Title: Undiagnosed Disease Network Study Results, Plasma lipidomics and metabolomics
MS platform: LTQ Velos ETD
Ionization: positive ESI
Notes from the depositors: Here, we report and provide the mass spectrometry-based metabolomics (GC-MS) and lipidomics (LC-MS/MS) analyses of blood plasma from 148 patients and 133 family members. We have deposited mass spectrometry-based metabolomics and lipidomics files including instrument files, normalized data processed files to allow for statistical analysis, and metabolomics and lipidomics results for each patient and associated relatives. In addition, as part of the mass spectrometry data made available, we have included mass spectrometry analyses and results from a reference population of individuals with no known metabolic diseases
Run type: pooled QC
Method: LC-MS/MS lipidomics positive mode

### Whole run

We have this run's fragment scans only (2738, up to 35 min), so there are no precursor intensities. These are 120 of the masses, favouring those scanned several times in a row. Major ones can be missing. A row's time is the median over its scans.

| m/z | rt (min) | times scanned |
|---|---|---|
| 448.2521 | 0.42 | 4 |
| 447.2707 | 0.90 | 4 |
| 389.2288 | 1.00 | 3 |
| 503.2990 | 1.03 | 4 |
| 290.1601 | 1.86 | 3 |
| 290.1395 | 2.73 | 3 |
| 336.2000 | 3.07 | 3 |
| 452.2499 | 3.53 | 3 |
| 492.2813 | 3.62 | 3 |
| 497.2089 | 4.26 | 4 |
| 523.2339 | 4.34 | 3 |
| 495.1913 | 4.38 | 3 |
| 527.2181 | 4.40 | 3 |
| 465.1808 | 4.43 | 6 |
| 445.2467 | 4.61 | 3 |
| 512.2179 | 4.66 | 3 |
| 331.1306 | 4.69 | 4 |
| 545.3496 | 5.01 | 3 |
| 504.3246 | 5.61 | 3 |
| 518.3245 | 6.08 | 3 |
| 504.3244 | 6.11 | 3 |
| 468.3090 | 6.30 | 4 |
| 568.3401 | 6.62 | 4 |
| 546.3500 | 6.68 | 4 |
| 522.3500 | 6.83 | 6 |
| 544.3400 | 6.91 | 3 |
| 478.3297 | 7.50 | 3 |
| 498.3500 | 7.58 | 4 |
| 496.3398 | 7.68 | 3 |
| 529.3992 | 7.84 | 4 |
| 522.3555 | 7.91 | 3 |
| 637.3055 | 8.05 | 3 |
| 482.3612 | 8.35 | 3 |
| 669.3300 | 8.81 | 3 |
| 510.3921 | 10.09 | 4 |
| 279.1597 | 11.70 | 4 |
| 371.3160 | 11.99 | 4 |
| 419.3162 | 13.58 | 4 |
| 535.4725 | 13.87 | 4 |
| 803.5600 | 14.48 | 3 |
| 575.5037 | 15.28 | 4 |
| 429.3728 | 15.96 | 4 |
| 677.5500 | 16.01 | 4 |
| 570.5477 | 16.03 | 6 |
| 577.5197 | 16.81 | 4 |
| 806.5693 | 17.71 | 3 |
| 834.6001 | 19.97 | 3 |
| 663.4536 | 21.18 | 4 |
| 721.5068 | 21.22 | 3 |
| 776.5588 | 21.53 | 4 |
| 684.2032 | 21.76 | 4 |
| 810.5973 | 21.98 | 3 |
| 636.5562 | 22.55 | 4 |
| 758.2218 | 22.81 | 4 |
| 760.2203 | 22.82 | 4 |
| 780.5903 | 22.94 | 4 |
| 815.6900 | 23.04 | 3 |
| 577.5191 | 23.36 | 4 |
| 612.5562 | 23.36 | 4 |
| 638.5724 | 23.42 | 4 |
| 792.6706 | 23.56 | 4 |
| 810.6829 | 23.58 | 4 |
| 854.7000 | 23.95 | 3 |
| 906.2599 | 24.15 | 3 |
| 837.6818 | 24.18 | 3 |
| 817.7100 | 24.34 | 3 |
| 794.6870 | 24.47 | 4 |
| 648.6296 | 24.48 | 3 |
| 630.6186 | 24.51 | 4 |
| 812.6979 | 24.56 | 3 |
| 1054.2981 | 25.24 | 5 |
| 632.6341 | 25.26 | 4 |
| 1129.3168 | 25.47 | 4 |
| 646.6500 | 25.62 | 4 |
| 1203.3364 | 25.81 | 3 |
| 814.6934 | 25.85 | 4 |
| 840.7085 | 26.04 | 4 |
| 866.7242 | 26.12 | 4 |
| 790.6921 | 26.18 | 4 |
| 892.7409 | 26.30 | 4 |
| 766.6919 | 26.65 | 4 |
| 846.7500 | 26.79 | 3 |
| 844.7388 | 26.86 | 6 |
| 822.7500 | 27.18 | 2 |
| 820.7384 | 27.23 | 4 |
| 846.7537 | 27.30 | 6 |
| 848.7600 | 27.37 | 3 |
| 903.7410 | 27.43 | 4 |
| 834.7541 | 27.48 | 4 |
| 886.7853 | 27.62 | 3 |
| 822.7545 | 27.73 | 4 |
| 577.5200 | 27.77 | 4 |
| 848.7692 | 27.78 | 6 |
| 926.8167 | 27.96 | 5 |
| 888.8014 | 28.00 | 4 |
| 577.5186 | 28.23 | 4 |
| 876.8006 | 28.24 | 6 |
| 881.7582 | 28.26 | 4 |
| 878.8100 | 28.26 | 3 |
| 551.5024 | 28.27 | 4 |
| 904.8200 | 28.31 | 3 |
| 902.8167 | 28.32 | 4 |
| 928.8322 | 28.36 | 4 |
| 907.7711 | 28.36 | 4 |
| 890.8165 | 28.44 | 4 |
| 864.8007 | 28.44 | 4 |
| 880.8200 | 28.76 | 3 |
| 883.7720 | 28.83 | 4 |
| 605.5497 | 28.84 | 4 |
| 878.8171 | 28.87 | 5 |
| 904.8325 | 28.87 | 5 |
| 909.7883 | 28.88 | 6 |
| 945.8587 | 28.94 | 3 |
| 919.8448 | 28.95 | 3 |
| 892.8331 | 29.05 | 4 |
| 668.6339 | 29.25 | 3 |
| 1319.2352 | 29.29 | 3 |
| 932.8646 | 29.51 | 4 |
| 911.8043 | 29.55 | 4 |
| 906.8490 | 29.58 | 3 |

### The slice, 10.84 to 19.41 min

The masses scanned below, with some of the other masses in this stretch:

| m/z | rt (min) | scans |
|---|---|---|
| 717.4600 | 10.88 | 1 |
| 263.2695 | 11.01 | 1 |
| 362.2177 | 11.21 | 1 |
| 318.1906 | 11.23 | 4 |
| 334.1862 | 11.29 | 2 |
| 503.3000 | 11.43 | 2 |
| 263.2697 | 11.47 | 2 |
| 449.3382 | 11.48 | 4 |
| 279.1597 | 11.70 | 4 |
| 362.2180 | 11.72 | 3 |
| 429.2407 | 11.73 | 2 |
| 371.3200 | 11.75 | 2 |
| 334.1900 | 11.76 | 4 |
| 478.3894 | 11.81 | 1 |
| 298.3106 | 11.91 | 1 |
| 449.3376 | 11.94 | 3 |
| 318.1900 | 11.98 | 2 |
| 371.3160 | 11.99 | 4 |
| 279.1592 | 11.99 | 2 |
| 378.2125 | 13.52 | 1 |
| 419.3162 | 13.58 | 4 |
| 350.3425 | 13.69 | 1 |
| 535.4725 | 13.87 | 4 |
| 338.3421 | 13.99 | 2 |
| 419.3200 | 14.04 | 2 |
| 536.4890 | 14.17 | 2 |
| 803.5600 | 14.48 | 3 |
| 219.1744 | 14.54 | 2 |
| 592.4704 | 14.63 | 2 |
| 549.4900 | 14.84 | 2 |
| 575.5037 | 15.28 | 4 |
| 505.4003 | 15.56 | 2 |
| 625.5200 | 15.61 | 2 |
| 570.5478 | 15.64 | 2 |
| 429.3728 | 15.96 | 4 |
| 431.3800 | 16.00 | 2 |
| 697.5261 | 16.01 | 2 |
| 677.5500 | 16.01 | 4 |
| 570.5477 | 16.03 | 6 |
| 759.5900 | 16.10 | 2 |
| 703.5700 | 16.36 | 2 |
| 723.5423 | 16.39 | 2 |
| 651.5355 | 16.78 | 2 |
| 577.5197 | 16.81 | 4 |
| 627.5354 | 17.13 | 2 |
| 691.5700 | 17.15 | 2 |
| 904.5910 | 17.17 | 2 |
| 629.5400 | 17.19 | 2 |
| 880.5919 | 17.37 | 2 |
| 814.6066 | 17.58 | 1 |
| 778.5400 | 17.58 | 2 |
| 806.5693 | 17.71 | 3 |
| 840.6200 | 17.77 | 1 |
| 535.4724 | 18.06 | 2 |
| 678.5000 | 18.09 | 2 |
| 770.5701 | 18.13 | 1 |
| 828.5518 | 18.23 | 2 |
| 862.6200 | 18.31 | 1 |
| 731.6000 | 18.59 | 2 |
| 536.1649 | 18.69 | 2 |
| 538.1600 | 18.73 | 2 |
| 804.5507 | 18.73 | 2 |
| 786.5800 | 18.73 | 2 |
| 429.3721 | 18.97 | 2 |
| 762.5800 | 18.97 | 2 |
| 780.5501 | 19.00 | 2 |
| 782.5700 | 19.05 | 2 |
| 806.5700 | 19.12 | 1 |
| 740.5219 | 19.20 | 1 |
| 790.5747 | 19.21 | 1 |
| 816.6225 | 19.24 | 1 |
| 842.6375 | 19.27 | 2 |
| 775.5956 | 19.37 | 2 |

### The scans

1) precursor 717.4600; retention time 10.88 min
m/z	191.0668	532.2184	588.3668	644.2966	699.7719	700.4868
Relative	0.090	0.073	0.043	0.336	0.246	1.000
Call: Ion formula probably C42H61N4O6+. This scan alone may not settle the call. Some main peaks are unassigned, so the spectrum may be mixed.

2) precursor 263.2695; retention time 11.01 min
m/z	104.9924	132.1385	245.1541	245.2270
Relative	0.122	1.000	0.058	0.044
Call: Ion formula probably C14H35N2O2+. (p = 0.74).
Peaks:
- 132.1385 = C7H18NO+

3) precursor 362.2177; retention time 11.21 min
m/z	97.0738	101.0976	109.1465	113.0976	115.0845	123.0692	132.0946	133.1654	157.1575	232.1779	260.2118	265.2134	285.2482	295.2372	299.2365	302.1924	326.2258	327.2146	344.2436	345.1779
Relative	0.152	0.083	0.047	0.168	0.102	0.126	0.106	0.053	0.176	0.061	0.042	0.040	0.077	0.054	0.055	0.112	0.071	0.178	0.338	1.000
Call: Ion formula probably C17H32NO7+. This scan alone may not settle the call.

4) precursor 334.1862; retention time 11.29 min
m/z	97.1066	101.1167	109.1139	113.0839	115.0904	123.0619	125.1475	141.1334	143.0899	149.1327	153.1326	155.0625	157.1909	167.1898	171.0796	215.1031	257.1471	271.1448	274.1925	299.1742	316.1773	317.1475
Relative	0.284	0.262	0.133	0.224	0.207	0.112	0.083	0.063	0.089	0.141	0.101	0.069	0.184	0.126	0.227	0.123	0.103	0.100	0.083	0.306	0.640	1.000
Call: Candidate ion formulas, none certain: C15H28NO7+, score 0.73. If right, neutral C15H27NO7, [M+H]+. Under C15H28NO7+: fragments: 316.1773 C15H26NO6+, 149.1327 C11H17+.

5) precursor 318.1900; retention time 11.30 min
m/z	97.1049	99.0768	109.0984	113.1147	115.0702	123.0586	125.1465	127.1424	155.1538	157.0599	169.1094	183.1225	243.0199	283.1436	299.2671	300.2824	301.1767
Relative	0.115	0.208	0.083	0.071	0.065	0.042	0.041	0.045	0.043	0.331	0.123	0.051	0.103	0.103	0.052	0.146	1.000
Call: The ion is C15H28NO6+. This scan alone may not settle the call. Some main peaks are unassigned, so the spectrum may be mixed.

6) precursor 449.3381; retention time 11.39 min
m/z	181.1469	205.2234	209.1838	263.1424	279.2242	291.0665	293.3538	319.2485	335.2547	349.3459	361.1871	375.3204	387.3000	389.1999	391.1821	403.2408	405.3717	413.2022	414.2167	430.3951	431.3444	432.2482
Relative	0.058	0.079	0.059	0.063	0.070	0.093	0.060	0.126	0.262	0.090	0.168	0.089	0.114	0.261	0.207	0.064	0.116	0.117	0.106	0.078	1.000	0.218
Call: Ion formula probably C26H45N2O4+. This scan alone may not settle the call. Some main peaks are unassigned, so the spectrum may be mixed.

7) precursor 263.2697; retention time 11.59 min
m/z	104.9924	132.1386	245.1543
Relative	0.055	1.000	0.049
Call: Ion formula probably C14H35N2O2+. (p = 0.74).
Peaks:
- 132.1386 = C7H18NO+

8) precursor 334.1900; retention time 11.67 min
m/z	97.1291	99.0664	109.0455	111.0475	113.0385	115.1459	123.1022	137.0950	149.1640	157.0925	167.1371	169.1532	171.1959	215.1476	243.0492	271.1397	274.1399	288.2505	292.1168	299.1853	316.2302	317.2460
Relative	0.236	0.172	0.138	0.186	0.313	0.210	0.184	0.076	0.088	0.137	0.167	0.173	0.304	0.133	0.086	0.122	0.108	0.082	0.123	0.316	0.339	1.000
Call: Fragments with one fitting formula: 113.0385 C9H5+, 99.0664 C3H7N4+.

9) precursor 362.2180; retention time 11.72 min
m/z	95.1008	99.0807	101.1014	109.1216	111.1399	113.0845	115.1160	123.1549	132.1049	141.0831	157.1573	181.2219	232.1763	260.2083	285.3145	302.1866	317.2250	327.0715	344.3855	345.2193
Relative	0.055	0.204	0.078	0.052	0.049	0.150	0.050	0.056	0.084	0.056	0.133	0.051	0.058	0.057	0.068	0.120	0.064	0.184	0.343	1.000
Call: The ion is C17H32NO7+. This scan alone may not settle the call. Some main peaks are unassigned, so the spectrum may be mixed.

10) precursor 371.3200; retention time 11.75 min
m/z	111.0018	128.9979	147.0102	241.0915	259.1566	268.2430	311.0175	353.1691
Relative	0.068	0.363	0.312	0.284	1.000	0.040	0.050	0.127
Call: Likely siloxane background ion. This scan alone may not settle the call. (p = 0.93)

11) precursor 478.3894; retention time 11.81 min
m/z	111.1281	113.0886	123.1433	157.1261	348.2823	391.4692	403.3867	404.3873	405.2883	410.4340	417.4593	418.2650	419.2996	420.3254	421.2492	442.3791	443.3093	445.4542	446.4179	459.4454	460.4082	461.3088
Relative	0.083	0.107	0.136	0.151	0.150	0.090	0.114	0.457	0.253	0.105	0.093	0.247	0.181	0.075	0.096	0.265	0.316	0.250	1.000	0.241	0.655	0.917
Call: Ion formula probably C29H52NO4+. This scan alone may not settle the call. Some main peaks are unassigned, so the spectrum may be mixed.

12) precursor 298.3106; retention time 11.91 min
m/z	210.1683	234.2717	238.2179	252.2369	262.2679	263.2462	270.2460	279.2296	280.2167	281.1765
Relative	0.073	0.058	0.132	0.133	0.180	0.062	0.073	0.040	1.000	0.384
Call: Ion formula probably C19H40NO+.

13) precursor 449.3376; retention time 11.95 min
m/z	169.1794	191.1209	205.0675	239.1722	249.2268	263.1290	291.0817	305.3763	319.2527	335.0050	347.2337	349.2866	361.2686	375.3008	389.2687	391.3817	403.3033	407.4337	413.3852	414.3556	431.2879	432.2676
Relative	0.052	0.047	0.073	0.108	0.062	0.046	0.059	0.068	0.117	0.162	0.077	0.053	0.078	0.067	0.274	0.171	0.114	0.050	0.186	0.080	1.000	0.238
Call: Ion formula probably C26H45N2O4+. This scan alone may not settle the call. Some main peaks are unassigned, so the spectrum may be mixed.

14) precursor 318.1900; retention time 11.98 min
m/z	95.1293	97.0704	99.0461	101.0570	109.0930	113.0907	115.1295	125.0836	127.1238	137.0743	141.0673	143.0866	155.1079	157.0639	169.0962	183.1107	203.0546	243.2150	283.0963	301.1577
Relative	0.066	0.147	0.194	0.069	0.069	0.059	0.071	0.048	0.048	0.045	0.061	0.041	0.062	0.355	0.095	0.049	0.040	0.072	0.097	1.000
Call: Ion formula probably C15H28NO6+. This scan alone may not settle the call. Some main peaks are unassigned, so the spectrum may be mixed.

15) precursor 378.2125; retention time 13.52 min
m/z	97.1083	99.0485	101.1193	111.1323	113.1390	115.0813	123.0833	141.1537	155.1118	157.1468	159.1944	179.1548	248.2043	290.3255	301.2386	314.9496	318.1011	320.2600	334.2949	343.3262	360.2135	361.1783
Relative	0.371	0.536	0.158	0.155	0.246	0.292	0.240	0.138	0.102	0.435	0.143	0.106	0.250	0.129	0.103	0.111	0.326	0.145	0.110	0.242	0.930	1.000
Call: Ion formula probably C17H32NO8+. This scan alone may not settle the call. Some main peaks are unassigned, so the spectrum may be mixed.

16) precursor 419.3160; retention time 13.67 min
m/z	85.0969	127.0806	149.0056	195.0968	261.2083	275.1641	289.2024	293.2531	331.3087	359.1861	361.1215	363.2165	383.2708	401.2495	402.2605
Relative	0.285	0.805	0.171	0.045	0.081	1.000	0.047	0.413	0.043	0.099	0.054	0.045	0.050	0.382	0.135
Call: Ion formula probably C26H43O4+. Some main peaks are unassigned, so the spectrum may be mixed.

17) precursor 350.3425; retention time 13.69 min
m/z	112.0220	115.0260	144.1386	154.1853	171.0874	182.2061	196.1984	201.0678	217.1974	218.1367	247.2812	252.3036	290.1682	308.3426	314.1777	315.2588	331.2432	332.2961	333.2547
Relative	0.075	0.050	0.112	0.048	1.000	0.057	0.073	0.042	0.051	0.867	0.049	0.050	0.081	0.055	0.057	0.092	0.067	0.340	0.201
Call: Fragments with one fitting formula: 144.1386 C8H18NO+.

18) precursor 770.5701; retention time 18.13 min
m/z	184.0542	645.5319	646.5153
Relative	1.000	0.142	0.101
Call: Ion formula probably C43H81NO8P+. This scan alone may not settle the call. Some main peaks are unassigned, so the spectrum may be mixed.

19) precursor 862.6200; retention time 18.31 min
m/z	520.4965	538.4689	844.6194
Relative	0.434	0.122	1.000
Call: A weak lead: Hex2Cer 34:1;O2, C46H87NO13, [M+H]+. This scan alone may not settle the call. (p = 0.58).
Peaks:
- 844.6194 = C46H86NO12+

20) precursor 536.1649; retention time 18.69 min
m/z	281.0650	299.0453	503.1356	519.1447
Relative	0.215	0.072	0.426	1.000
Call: Likely siloxane background ion. This scan alone may not settle the call. (p = 0.93)

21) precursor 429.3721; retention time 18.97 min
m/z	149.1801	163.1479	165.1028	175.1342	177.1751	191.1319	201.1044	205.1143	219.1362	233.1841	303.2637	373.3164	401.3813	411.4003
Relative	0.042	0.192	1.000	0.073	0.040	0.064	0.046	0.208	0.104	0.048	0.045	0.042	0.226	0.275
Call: The ion is C29H49O2+. This scan alone may not settle the call. Some main peaks are unassigned, so the spectrum may be mixed.

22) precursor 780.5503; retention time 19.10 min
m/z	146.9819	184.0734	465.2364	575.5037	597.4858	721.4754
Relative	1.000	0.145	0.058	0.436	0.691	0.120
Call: C42H80NNaO8P+; most likely C42H80NO8P as [M+Na]+. No structure assigned. (p = 0.83).
Peaks:
- 146.9819 = C2H5NaO4P+
- 465.2364 = C23H39NaO6P+
- 721.4754 = C39H71NaO8P+

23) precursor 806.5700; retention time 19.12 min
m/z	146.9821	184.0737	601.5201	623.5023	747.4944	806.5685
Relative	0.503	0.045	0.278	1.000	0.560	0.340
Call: Likely the lipid PC 36:3 (C44H82NO8P, [M+Na]+). (p = 0.83).
Peaks:
- 146.9821 = C2H5NaO4P+
- 747.4944 = C41H73NaO8P+
- 806.5685 = C44H82NNaO8P+ precursor

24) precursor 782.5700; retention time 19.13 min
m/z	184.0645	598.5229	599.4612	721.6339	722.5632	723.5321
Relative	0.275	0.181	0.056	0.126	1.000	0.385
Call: A weak lead: PC 36:4, C44H80NO8P, [M+H]+. (p = 0.69).
Peaks:
- 598.5229 = C39H68NO3+
- 722.5632 = C43H79O6P+•
- 723.5321 = C42H76O7P+

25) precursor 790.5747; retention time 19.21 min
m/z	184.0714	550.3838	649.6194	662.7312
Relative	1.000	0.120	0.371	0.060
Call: Ion formula probably C46H81NO7P+.

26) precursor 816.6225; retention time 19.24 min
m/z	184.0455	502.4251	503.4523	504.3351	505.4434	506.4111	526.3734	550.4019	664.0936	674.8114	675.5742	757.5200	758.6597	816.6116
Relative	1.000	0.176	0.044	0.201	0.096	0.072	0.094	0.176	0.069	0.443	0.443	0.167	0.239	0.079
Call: Ion formula probably C44H87N3O8P+. Another ion of the same compound would help confirm this.

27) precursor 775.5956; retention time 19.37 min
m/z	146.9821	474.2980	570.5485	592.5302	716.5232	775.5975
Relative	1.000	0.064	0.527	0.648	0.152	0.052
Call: Ion formula probably C42H84N2O8P+. (p = 0.80). Likely class: Glycerophospholipids. This scan alone may not settle the call.
Peaks:
- 474.2980 = C24H45NO6P+
- 592.5302 = C37H70NO4+
- 716.5232 = C39H75NO8P+
- 775.5975 = C42H84N2O8P+ precursor

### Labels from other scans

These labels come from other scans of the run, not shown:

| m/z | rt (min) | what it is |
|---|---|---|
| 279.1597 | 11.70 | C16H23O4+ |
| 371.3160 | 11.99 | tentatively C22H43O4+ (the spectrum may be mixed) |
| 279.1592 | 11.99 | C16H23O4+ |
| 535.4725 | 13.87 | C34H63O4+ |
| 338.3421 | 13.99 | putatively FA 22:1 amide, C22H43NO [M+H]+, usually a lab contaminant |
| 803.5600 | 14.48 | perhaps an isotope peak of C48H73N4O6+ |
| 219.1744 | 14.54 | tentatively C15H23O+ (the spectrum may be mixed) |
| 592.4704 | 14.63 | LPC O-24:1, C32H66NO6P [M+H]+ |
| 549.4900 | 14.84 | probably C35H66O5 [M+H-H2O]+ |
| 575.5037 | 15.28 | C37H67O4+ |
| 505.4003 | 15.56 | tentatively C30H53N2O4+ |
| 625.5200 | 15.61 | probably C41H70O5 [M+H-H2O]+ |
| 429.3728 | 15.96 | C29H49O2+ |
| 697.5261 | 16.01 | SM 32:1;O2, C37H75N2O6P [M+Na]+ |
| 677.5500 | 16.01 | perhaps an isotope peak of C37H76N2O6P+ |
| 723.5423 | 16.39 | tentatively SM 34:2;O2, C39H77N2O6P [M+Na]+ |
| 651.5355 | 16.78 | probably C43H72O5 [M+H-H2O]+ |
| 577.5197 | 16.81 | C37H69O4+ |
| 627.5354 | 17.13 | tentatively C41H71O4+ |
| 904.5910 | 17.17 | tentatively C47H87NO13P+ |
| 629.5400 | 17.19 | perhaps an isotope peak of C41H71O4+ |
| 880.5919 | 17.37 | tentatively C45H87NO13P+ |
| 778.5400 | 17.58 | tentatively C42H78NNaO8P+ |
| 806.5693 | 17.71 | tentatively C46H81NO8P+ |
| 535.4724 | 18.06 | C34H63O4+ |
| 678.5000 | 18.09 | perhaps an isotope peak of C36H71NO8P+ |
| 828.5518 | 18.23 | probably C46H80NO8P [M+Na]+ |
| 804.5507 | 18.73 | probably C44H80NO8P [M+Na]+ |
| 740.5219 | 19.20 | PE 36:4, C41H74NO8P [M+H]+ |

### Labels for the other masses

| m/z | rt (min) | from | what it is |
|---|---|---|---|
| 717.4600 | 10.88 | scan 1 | tentatively C42H61N4O6+ (the spectrum may be mixed) |
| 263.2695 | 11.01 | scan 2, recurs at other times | tentatively C14H35N2O2+ (perhaps background, or a peak's tail) |
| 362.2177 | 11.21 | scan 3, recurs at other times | tentatively C17H32NO7+ (perhaps background, or a peak's tail) |
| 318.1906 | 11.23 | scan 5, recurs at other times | probably C15H28NO6+ (the spectrum may be mixed) (perhaps background, or a peak's tail) |
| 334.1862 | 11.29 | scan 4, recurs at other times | unknown (perhaps background, or a peak's tail) |
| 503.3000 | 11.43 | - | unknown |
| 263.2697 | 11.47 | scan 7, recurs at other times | tentatively C14H35N2O2+ (perhaps background, or a peak's tail) |
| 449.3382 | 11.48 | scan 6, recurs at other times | tentatively C26H45N2O4+ (the spectrum may be mixed) (perhaps background, or a peak's tail) |
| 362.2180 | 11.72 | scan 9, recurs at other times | probably C17H32NO7+ (the spectrum may be mixed) (perhaps background, or a peak's tail) |
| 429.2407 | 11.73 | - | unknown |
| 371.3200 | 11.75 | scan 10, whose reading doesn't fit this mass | unknown |
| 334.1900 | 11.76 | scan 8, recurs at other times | unknown (perhaps background, or a peak's tail) |
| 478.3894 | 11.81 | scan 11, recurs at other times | tentatively C29H52NO4+ (the spectrum may be mixed) (perhaps background, or a peak's tail) |
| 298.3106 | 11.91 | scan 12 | tentatively C19H40NO+ |
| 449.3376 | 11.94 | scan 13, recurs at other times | tentatively C26H45N2O4+ (the spectrum may be mixed) (perhaps background, or a peak's tail) |
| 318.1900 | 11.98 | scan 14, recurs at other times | tentatively C15H28NO6+ (the spectrum may be mixed) (perhaps background, or a peak's tail) |
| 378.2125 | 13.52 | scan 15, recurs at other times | tentatively C17H32NO8+ (the spectrum may be mixed) (perhaps background, or a peak's tail) |
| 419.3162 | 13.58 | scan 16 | tentatively C26H43O4+ (the spectrum may be mixed) |
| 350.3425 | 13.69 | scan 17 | unknown |
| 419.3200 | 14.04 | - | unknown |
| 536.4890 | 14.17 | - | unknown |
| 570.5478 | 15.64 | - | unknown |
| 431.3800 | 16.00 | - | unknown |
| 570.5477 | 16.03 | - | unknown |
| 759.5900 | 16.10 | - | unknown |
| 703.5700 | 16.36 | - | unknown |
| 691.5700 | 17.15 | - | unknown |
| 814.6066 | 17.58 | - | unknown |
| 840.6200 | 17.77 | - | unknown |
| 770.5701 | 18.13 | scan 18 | tentatively C43H81NO8P+ (the spectrum may be mixed) |
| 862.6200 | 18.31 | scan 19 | tentatively Hex2Cer 34:1;O2, C46H87NO13 [M+H]+ |
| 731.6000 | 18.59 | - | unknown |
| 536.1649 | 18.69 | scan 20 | probably a siloxane background ion |
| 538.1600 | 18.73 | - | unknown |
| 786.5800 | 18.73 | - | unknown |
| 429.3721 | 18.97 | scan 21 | probably C29H49O2+ (the spectrum may be mixed) |
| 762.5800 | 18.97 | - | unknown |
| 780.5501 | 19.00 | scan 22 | probably C42H80NO8P [M+Na]+ |
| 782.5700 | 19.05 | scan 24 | tentatively PC 36:4, C44H80NO8P [M+H]+ |
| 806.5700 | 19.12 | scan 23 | likely PC 36:3, C44H82NO8P [M+Na]+ |
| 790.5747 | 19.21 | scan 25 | tentatively C46H81NO7P+ |
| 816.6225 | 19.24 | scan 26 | tentatively C44H87N3O8P+ |
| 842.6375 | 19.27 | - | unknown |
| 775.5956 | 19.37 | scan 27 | tentatively C42H84N2O8P+ |